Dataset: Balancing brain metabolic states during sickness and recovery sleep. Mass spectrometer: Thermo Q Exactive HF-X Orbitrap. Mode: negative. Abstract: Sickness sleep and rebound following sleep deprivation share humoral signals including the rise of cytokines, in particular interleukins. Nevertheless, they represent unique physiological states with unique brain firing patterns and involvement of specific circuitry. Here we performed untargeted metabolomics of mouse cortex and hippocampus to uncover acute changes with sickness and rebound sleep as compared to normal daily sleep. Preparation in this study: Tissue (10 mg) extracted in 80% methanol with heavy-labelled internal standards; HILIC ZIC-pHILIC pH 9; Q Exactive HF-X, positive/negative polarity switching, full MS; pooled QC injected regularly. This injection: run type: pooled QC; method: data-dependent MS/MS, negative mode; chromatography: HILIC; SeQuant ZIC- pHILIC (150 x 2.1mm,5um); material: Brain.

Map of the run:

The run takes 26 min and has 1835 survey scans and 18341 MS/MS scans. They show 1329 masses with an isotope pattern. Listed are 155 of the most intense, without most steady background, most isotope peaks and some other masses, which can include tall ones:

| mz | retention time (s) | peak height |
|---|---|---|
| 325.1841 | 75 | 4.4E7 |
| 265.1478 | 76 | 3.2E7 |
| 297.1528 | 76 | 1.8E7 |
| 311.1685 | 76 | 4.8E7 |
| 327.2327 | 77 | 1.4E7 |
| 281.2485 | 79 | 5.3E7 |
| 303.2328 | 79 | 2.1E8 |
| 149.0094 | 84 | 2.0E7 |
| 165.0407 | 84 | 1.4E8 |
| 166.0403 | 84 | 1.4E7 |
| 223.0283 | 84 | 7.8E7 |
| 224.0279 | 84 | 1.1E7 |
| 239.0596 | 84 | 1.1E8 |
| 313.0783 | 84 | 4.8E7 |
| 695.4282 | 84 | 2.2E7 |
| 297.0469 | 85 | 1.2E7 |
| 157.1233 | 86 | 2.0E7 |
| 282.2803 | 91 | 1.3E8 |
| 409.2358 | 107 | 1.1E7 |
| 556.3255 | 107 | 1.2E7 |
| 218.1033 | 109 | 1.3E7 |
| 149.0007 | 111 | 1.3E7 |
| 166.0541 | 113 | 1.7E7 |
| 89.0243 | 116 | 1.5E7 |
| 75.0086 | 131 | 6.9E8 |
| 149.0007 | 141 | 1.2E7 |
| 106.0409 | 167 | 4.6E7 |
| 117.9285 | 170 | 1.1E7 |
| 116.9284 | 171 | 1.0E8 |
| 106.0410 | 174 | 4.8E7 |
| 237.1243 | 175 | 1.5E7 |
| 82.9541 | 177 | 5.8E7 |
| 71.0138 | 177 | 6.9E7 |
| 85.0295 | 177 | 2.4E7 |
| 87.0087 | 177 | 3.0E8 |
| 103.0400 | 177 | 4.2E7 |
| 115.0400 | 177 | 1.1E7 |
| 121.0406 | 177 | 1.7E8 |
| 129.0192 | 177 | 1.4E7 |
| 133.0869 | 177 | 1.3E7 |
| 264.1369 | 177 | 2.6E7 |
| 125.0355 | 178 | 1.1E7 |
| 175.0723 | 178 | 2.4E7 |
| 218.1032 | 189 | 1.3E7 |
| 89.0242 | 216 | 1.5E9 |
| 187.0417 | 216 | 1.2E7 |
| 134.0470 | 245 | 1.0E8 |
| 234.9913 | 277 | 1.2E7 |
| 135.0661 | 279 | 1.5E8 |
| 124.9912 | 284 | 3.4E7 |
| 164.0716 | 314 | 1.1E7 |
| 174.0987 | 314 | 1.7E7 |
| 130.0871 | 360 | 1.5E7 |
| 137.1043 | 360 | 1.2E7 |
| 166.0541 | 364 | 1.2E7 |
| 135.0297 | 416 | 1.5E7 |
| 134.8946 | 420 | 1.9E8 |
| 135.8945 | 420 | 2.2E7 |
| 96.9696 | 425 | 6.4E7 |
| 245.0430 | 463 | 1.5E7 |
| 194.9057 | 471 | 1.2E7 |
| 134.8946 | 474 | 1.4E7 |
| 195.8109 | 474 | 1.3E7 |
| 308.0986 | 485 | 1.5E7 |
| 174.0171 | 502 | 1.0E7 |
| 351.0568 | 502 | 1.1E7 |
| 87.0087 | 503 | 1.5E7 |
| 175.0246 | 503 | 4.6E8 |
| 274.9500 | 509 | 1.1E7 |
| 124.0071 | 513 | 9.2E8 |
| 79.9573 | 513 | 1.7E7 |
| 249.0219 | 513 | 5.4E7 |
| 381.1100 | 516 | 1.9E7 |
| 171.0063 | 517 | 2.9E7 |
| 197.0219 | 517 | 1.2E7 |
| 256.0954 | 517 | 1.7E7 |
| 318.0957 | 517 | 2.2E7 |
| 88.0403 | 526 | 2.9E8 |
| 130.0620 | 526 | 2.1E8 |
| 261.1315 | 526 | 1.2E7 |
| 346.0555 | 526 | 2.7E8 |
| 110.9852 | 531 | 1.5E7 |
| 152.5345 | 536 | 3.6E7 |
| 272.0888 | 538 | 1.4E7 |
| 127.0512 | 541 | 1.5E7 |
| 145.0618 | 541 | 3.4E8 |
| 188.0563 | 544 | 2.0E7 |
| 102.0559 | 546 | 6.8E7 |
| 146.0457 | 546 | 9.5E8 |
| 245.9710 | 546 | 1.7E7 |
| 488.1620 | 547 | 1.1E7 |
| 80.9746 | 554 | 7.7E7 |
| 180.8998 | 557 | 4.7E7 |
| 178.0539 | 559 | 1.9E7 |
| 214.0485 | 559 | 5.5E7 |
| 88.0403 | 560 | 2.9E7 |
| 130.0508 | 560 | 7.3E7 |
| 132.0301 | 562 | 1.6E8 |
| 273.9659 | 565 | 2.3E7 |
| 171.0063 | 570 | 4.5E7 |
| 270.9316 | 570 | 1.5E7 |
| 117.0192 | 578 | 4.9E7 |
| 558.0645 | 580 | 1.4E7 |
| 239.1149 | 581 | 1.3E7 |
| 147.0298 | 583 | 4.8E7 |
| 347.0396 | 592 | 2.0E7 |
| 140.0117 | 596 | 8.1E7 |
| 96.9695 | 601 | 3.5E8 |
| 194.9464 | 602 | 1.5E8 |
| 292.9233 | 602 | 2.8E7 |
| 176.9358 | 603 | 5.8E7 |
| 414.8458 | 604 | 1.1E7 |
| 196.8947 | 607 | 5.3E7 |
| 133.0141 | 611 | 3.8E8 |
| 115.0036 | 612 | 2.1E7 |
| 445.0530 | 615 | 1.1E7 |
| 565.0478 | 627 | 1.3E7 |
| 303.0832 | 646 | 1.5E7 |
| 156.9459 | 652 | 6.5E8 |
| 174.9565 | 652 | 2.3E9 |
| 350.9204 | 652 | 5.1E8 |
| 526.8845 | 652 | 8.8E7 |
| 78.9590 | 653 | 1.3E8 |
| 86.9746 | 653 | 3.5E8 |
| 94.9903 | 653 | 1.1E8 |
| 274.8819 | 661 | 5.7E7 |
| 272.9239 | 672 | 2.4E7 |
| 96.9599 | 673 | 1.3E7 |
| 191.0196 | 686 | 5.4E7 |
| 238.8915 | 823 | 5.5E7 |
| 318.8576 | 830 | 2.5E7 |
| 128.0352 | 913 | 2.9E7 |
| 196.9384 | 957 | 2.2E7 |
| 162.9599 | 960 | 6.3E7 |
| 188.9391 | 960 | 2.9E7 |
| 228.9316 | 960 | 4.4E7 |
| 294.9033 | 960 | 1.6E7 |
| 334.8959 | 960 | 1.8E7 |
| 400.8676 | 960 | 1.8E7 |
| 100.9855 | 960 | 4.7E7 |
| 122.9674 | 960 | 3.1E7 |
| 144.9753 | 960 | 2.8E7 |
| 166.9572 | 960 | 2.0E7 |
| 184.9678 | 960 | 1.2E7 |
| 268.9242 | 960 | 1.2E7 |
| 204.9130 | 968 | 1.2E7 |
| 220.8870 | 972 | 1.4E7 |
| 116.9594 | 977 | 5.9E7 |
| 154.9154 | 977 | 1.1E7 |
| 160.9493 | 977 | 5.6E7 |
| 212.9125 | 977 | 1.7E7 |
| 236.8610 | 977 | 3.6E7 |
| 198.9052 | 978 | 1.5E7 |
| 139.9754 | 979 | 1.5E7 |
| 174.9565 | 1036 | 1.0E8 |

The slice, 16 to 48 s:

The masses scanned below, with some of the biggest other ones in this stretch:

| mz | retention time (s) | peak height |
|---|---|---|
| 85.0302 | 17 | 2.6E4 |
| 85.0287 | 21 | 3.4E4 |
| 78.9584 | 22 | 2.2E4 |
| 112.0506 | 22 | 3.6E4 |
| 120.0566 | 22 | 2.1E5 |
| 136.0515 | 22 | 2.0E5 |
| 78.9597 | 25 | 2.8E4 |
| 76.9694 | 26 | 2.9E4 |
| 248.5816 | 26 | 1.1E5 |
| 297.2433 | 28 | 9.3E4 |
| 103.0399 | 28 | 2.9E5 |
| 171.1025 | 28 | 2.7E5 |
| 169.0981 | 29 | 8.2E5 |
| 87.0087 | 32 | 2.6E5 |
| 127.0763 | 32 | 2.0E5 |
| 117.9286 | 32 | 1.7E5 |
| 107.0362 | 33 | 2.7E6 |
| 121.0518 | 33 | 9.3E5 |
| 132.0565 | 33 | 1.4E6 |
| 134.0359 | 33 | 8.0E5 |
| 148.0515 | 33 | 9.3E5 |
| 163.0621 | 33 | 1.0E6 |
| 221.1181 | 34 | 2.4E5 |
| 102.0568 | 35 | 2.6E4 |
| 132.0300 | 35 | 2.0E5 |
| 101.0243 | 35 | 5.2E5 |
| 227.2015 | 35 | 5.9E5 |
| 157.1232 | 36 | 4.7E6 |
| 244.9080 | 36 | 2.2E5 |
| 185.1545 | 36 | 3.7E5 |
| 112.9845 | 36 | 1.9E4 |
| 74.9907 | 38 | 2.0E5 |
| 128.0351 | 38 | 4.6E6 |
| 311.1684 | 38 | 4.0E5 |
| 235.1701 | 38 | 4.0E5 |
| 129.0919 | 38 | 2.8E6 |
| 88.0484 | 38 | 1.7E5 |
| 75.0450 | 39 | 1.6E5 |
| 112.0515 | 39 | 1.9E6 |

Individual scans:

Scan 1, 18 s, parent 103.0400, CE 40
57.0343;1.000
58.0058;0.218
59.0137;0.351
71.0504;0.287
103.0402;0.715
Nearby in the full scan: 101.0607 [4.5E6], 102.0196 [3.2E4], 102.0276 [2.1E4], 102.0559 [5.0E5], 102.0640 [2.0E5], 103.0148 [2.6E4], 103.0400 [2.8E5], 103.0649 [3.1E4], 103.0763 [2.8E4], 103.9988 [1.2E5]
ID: The ion is C4H7O3-. Confidence 1.00.

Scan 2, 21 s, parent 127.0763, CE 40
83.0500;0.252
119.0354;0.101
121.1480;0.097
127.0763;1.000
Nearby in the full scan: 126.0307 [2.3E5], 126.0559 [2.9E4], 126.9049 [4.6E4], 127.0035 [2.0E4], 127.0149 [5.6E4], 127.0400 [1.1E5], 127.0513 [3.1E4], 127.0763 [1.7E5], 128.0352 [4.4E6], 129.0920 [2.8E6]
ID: Likely formula C7H12O2 ([M-H]-, ion C7H11O2-). Confidence 0.93.
Structure candidates for C7H12O2 [M-H]-, most likely first: 2-heptenoic acid, CCCCC=CC(=O)O: 0.18 | Cyclohexanecarboxylic acid, O=C(O)C1CCCCC1: 0.16 | 3-Methyl-2-hexenoic acid, CCCC(C)=CC(=O)O: 0.08 | other: 0.58

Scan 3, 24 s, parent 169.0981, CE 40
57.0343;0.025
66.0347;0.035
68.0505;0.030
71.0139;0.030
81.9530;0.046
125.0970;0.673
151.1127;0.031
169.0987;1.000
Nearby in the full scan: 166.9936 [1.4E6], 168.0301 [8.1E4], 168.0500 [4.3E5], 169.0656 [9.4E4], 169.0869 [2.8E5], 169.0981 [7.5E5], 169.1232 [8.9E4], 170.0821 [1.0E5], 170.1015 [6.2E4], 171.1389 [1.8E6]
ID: The ion is C8H13N2O2-.

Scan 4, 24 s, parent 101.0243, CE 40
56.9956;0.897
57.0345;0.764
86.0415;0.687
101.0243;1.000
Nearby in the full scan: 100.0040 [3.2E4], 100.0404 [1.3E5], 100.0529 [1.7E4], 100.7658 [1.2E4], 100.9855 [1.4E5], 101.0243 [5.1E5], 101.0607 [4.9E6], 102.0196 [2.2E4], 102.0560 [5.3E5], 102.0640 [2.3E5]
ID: The ion is C4H5O3-. The spectrum may be mixed.

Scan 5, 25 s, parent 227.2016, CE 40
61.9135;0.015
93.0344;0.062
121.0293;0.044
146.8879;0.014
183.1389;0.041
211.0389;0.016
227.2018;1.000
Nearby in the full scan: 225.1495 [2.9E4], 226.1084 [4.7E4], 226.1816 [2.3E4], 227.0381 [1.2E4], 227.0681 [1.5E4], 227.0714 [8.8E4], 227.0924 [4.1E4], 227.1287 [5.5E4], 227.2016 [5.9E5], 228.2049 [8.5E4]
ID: Likely formula C14H28O2 ([M-H]-, ion C14H27O2-).

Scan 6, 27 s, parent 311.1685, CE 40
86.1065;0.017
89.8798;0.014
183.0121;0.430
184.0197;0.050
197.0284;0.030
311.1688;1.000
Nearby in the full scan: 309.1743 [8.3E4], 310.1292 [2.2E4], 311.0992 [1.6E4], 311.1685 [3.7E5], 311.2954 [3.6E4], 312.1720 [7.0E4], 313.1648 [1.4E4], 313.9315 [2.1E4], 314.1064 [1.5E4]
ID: Likely formula C17H28O3S ([M-H]-, ion C17H27O3S-). Confidence 0.99.
Structure candidates for C17H28O3S [M-H]-, most likely first: 4-undecan-3-ylbenzenesulfonic acid, CCCCCCCCC(CC)c1ccc(S(=O)(=O)O)cc1: 0.13 | 4-undecan-6-ylbenzenesulfonic acid, CCCCCC(CCCCC)c1ccc(S(=O)(=O)O)cc1: 0.11 | C11-LAS, CCCCCCC(CCCC)c1ccc(S(=O)(=O)O)cc1: 0.07 | 4-undecan-2-ylbenzenesulfonic acid, CCCCCCCCCC(C)c1ccc(S(=O)(=O)O)cc1: 0.07 | other: 0.62

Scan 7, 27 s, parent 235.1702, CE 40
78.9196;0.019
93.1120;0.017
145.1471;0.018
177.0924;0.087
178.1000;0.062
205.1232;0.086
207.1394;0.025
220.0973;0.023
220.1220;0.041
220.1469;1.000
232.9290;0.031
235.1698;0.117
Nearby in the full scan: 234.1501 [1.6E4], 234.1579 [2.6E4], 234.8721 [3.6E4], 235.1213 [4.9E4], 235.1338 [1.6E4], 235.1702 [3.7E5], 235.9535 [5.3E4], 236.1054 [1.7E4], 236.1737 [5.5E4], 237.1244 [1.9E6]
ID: Likely formula C15H24O2 ([M-H]-, ion C15H23O2-). Confidence 0.98.
Structure candidates for C15H24O2 [M-H]-, most likely first: 2,6-di-tert-butyl-4-methoxyphenol, COc1cc(C(C)(C)C)c(O)c(C(C)(C)C)c1: 0.30 | 2,5-Di-tert-butyl-4-methoxyphenol, COc1cc(C(C)(C)C)c(O)cc1C(C)(C)C: 0.16 | other: 0.54

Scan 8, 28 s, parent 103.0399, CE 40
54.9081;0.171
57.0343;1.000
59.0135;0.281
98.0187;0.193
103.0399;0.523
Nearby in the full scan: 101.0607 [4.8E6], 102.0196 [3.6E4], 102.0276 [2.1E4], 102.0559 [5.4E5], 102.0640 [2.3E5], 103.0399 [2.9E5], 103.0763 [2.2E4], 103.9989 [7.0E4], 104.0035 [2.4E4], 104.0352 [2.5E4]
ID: The ion is C4H7O3-. Confidence 1.00.

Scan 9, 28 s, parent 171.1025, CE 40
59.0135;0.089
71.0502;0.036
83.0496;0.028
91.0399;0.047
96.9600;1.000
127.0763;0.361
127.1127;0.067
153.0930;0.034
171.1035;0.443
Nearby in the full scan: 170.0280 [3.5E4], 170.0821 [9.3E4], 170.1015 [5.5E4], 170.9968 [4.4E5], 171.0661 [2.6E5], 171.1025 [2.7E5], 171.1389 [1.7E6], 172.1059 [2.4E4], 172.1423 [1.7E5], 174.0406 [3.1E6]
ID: Ion formula probably C9H15O3-. The spectrum may be mixed.

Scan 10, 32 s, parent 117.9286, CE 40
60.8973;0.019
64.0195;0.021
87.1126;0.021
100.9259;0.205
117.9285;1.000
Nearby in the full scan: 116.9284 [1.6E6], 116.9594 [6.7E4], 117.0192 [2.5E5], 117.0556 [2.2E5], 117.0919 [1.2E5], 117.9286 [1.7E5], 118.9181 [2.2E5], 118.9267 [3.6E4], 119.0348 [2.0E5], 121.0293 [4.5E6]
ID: Likely inorganic or metal-containing ion. Confidence 0.65.

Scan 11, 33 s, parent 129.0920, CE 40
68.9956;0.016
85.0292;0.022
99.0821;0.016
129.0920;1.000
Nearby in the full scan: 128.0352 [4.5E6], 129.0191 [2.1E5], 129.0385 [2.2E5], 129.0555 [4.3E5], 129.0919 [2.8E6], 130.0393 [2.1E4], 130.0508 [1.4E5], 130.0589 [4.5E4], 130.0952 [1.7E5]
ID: The ion is C7H13O2-. Confidence 0.98.

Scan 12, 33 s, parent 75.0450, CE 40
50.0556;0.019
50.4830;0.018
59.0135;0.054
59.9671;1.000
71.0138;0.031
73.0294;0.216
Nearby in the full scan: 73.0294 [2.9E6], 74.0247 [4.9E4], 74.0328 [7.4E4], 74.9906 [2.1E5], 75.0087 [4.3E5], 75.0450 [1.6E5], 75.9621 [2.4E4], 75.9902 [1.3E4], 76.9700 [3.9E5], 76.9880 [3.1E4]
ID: Likely formula C3H8O2 ([M-H]-, ion C3H7O2-). The spectrum may be mixed.

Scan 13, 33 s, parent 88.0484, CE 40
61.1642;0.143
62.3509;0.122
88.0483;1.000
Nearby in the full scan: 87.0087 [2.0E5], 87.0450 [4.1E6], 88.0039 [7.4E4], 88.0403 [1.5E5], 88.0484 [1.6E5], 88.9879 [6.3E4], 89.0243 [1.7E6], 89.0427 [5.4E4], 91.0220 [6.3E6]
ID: The ion is C4H7O2-. What was isolated is the M+1 isotope of that ion. The spectrum may be mixed.

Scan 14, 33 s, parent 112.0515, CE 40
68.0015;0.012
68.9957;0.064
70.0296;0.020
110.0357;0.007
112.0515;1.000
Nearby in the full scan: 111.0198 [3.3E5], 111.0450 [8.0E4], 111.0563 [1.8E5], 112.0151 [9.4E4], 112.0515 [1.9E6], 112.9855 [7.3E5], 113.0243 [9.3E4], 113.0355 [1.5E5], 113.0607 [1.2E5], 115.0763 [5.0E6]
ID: The ion is C4H6N3O-.

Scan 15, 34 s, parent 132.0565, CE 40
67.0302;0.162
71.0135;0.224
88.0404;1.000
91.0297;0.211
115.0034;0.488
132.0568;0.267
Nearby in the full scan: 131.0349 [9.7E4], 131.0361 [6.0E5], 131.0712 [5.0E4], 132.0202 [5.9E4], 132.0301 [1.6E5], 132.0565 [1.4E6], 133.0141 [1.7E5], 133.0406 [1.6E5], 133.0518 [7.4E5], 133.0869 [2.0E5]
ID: Ion formula probably C7H6N3-. Some main peaks are unassigned, so the spectrum may be mixed.

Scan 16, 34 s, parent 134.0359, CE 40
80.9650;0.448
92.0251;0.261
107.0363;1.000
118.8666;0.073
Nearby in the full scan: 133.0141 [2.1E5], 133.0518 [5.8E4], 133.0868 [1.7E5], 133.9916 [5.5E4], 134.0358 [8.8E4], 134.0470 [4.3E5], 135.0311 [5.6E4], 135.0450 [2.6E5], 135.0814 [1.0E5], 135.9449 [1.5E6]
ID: Likely formula C6H5N3O ([M-H]-, ion C6H4N3O-). The spectrum may be mixed.

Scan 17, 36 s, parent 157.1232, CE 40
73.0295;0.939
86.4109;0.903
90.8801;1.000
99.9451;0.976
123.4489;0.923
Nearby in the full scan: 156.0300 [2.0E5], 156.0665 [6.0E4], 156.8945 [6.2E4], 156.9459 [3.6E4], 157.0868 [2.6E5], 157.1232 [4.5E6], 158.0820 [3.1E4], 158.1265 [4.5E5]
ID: Likely formula C9H18O2 ([M-H]-, ion C9H17O2-). Some main peaks are unassigned, so the spectrum may be mixed.

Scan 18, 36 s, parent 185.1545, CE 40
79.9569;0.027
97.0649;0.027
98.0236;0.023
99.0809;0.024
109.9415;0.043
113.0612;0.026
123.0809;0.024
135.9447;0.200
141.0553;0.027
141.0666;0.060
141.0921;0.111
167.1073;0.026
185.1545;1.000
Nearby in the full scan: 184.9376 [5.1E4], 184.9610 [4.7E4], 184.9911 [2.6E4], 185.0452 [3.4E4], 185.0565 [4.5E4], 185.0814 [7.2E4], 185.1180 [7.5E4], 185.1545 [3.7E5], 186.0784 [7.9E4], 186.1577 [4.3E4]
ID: Likely formula C11H22O2 ([M-H]-, ion C11H21O2-).

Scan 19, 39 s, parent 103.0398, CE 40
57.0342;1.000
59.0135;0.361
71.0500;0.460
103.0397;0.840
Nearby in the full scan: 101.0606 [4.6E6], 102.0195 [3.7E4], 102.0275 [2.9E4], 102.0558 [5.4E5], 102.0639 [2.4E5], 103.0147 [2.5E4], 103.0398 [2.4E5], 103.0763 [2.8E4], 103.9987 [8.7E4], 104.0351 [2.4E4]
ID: The ion is C4H7O3-. Confidence 1.00.

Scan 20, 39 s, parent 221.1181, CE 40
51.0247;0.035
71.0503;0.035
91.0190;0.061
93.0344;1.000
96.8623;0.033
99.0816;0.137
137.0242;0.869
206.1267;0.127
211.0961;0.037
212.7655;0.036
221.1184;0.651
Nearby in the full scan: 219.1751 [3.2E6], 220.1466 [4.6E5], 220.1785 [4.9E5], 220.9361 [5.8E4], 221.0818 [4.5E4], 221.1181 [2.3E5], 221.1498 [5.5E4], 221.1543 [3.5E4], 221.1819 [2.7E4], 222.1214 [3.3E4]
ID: Tentatively Hexyl salicylate, CCCCCCOC(=O)c1ccccc1O or a related isomer (C13H18O3, [M-H]-). Confidence 0.51.
Structure candidates for C13H18O3 [M-H]-, most likely first: Hexyl salicylate, CCCCCCOC(=O)c1ccccc1O: 0.39 | other: 0.61

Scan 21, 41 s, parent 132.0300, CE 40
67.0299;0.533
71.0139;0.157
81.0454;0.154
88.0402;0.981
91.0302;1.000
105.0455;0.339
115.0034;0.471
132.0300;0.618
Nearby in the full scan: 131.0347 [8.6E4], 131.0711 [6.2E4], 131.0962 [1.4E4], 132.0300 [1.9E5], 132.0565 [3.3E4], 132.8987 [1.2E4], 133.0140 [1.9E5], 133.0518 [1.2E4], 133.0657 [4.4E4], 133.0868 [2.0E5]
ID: The ion is C4H6NO4-. A better scan would help confirm this.

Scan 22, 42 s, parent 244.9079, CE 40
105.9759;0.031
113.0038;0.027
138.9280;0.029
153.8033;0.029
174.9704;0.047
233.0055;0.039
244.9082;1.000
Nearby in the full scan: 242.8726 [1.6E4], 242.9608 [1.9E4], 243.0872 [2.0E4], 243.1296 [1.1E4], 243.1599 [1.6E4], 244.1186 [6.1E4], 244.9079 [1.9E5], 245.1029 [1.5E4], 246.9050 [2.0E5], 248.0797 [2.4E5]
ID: Ion formula probably C8Cl3N2O-.

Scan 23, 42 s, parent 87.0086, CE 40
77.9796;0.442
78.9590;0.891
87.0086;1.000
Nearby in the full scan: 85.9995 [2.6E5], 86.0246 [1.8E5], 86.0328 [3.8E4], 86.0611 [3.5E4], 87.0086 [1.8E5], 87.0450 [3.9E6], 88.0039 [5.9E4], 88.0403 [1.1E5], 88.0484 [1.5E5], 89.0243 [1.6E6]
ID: The ion is C3H3O3-. Another ion of the same compound would help confirm this. The spectrum may be mixed.

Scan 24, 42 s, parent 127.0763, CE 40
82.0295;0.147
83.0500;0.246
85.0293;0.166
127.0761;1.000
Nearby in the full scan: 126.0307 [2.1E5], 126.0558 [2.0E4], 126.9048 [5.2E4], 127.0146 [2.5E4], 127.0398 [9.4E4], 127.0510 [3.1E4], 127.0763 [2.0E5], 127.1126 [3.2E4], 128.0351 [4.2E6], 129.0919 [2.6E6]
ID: Likely formula C7H12O2 ([M-H]-, ion C7H11O2-). Confidence 0.77. The spectrum may be mixed.

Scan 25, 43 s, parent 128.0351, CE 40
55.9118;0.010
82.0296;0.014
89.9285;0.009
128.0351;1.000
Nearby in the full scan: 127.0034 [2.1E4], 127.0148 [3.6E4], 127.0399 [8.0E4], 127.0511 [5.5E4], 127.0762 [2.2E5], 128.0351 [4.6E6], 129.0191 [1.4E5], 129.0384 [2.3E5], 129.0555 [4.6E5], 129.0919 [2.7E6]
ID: The ion is C5H6NO3-.

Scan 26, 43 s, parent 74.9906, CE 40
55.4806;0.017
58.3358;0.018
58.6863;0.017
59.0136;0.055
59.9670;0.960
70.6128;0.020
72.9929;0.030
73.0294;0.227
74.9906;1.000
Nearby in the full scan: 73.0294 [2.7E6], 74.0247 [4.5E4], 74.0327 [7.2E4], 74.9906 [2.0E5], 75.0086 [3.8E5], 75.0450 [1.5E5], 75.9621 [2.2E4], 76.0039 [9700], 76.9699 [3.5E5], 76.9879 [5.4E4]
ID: Likely formula C2H4OS ([M-H]-, ion C2H3OS-). Confidence 0.88. The spectrum may be mixed.
Structure candidates for C2H4OS [M-H]-, most likely first: Thioacetic acid, CC(=O)S: 0.43 | other: 0.57

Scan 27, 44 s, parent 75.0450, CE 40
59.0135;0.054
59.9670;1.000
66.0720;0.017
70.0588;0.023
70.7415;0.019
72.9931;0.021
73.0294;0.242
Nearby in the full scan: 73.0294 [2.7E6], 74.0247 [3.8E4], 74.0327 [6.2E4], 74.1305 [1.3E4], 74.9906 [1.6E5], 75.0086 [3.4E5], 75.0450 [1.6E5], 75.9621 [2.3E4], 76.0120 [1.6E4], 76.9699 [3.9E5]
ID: Likely formula C3H8O2 ([M-H]-, ion C3H7O2-). The spectrum may be mixed.

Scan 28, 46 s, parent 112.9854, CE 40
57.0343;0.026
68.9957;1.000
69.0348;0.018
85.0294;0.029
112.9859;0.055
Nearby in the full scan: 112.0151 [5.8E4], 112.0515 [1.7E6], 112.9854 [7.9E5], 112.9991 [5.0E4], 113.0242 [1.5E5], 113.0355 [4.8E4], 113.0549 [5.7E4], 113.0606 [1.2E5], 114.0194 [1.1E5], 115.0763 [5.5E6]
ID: Tentatively Trifluoroacetic acid, O=C(O)C(F)(F)F or a related isomer (C2HF3O2, [M-H]-). Confidence 0.52.
Structure candidates for C2HF3O2 [M-H]-, most likely first: Trifluoroacetic acid, O=C(O)C(F)(F)F: 0.49 | other: 0.51

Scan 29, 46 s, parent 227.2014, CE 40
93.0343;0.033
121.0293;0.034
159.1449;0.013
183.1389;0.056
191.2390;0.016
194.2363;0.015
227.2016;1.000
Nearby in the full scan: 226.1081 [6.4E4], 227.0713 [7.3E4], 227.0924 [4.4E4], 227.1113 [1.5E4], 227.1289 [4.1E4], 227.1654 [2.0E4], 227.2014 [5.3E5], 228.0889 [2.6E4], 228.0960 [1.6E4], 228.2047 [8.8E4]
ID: Likely formula C14H28O2 ([M-H]-, ion C14H27O2-).

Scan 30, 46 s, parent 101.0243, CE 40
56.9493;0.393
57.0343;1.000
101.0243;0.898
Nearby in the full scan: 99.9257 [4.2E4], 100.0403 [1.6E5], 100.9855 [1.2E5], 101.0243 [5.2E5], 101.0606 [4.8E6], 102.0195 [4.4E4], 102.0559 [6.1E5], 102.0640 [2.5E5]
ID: The ion is C4H5O3-. A better scan would help confirm this. Confidence 0.91. The spectrum may be mixed.

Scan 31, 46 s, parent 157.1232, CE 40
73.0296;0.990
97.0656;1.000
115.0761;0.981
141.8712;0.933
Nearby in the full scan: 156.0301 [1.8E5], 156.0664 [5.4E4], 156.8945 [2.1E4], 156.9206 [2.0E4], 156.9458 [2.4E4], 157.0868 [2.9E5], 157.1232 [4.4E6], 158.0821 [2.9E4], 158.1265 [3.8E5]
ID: Likely formula C9H18O2 ([M-H]-, ion C9H17O2-). Confidence 0.84.
Structure candidates for C9H18O2 [M-H]-, most likely first: Hexyl propionate, CCCCCCOC(=O)CC: 0.35 | other: 0.65

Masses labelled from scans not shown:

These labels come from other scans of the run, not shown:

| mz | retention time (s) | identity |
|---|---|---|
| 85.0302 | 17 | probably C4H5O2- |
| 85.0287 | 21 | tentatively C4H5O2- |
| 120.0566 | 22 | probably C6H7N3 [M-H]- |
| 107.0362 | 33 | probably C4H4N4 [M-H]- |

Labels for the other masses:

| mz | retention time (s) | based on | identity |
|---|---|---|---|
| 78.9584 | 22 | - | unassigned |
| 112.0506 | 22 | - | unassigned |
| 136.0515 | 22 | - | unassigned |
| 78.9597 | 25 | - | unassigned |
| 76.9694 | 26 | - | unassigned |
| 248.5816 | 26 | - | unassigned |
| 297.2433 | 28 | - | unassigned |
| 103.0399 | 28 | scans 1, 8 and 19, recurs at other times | C4H7O3- (perhaps background, or a peak's tail) |
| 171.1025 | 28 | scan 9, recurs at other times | tentatively C9H15O3- (the spectrum may be mixed) (perhaps background, or a peak's tail) |
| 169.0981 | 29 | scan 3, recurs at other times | probably C8H13N2O2- (perhaps background, or a peak's tail) |
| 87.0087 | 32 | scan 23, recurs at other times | probably C3H3O3- (the spectrum may be mixed) (perhaps background, or a peak's tail) |
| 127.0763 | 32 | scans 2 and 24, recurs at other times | probably C7H12O2 [M-H]- (perhaps background, or a peak's tail) |
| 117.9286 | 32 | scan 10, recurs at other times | probably an inorganic or metal-containing ion (perhaps background, or a peak's tail) |
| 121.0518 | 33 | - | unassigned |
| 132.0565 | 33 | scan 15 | tentatively C7H6N3- (the spectrum may be mixed) |
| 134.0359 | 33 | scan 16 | probably C6H5N3O [M-H]- (the spectrum may be mixed) |
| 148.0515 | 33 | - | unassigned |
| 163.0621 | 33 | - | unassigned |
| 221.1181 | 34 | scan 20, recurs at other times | tentatively Hexyl salicylate or an isomer, C13H18O3 [M-H]- (perhaps background, or a peak's tail) |
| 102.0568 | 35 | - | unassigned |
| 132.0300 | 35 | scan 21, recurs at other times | probably C4H6NO4- (perhaps background, or a peak's tail) |
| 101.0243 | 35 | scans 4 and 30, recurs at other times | probably C4H5O3- (the spectrum may be mixed) (perhaps background, or a peak's tail) |
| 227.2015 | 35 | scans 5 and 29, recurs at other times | probably C14H28O2 [M-H]- (perhaps background, or a peak's tail) |
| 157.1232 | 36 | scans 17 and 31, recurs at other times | probably C9H18O2 [M-H]- (the spectrum may be mixed) (perhaps background, or a peak's tail) |
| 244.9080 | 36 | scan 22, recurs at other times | tentatively C8Cl3N2O- (perhaps background, or a peak's tail) |
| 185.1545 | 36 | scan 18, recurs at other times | probably C11H22O2 [M-H]- (perhaps background, or a peak's tail) |
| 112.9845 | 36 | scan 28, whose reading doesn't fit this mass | unassigned |
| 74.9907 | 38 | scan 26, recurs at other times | probably C2H4OS [M-H]- (the spectrum may be mixed) (perhaps background, or a peak's tail) |
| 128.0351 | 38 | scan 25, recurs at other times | probably C5H6NO3- (perhaps background, or a peak's tail) |
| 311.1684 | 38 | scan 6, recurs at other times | probably C17H28O3S [M-H]- (perhaps background, or a peak's tail) |
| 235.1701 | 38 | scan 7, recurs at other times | probably C15H24O2 [M-H]- (perhaps background, or a peak's tail) |
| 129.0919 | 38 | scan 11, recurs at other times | C7H13O2- (perhaps background, or a peak's tail) |
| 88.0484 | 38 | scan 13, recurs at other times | perhaps an isotope peak of C4H7O2- (perhaps background, or a peak's tail) |
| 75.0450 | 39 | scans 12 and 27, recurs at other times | probably C3H8O2 [M-H]- (the spectrum may be mixed) (perhaps background, or a peak's tail) |
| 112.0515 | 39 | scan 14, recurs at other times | probably C4H6N3O- (perhaps background, or a peak's tail) |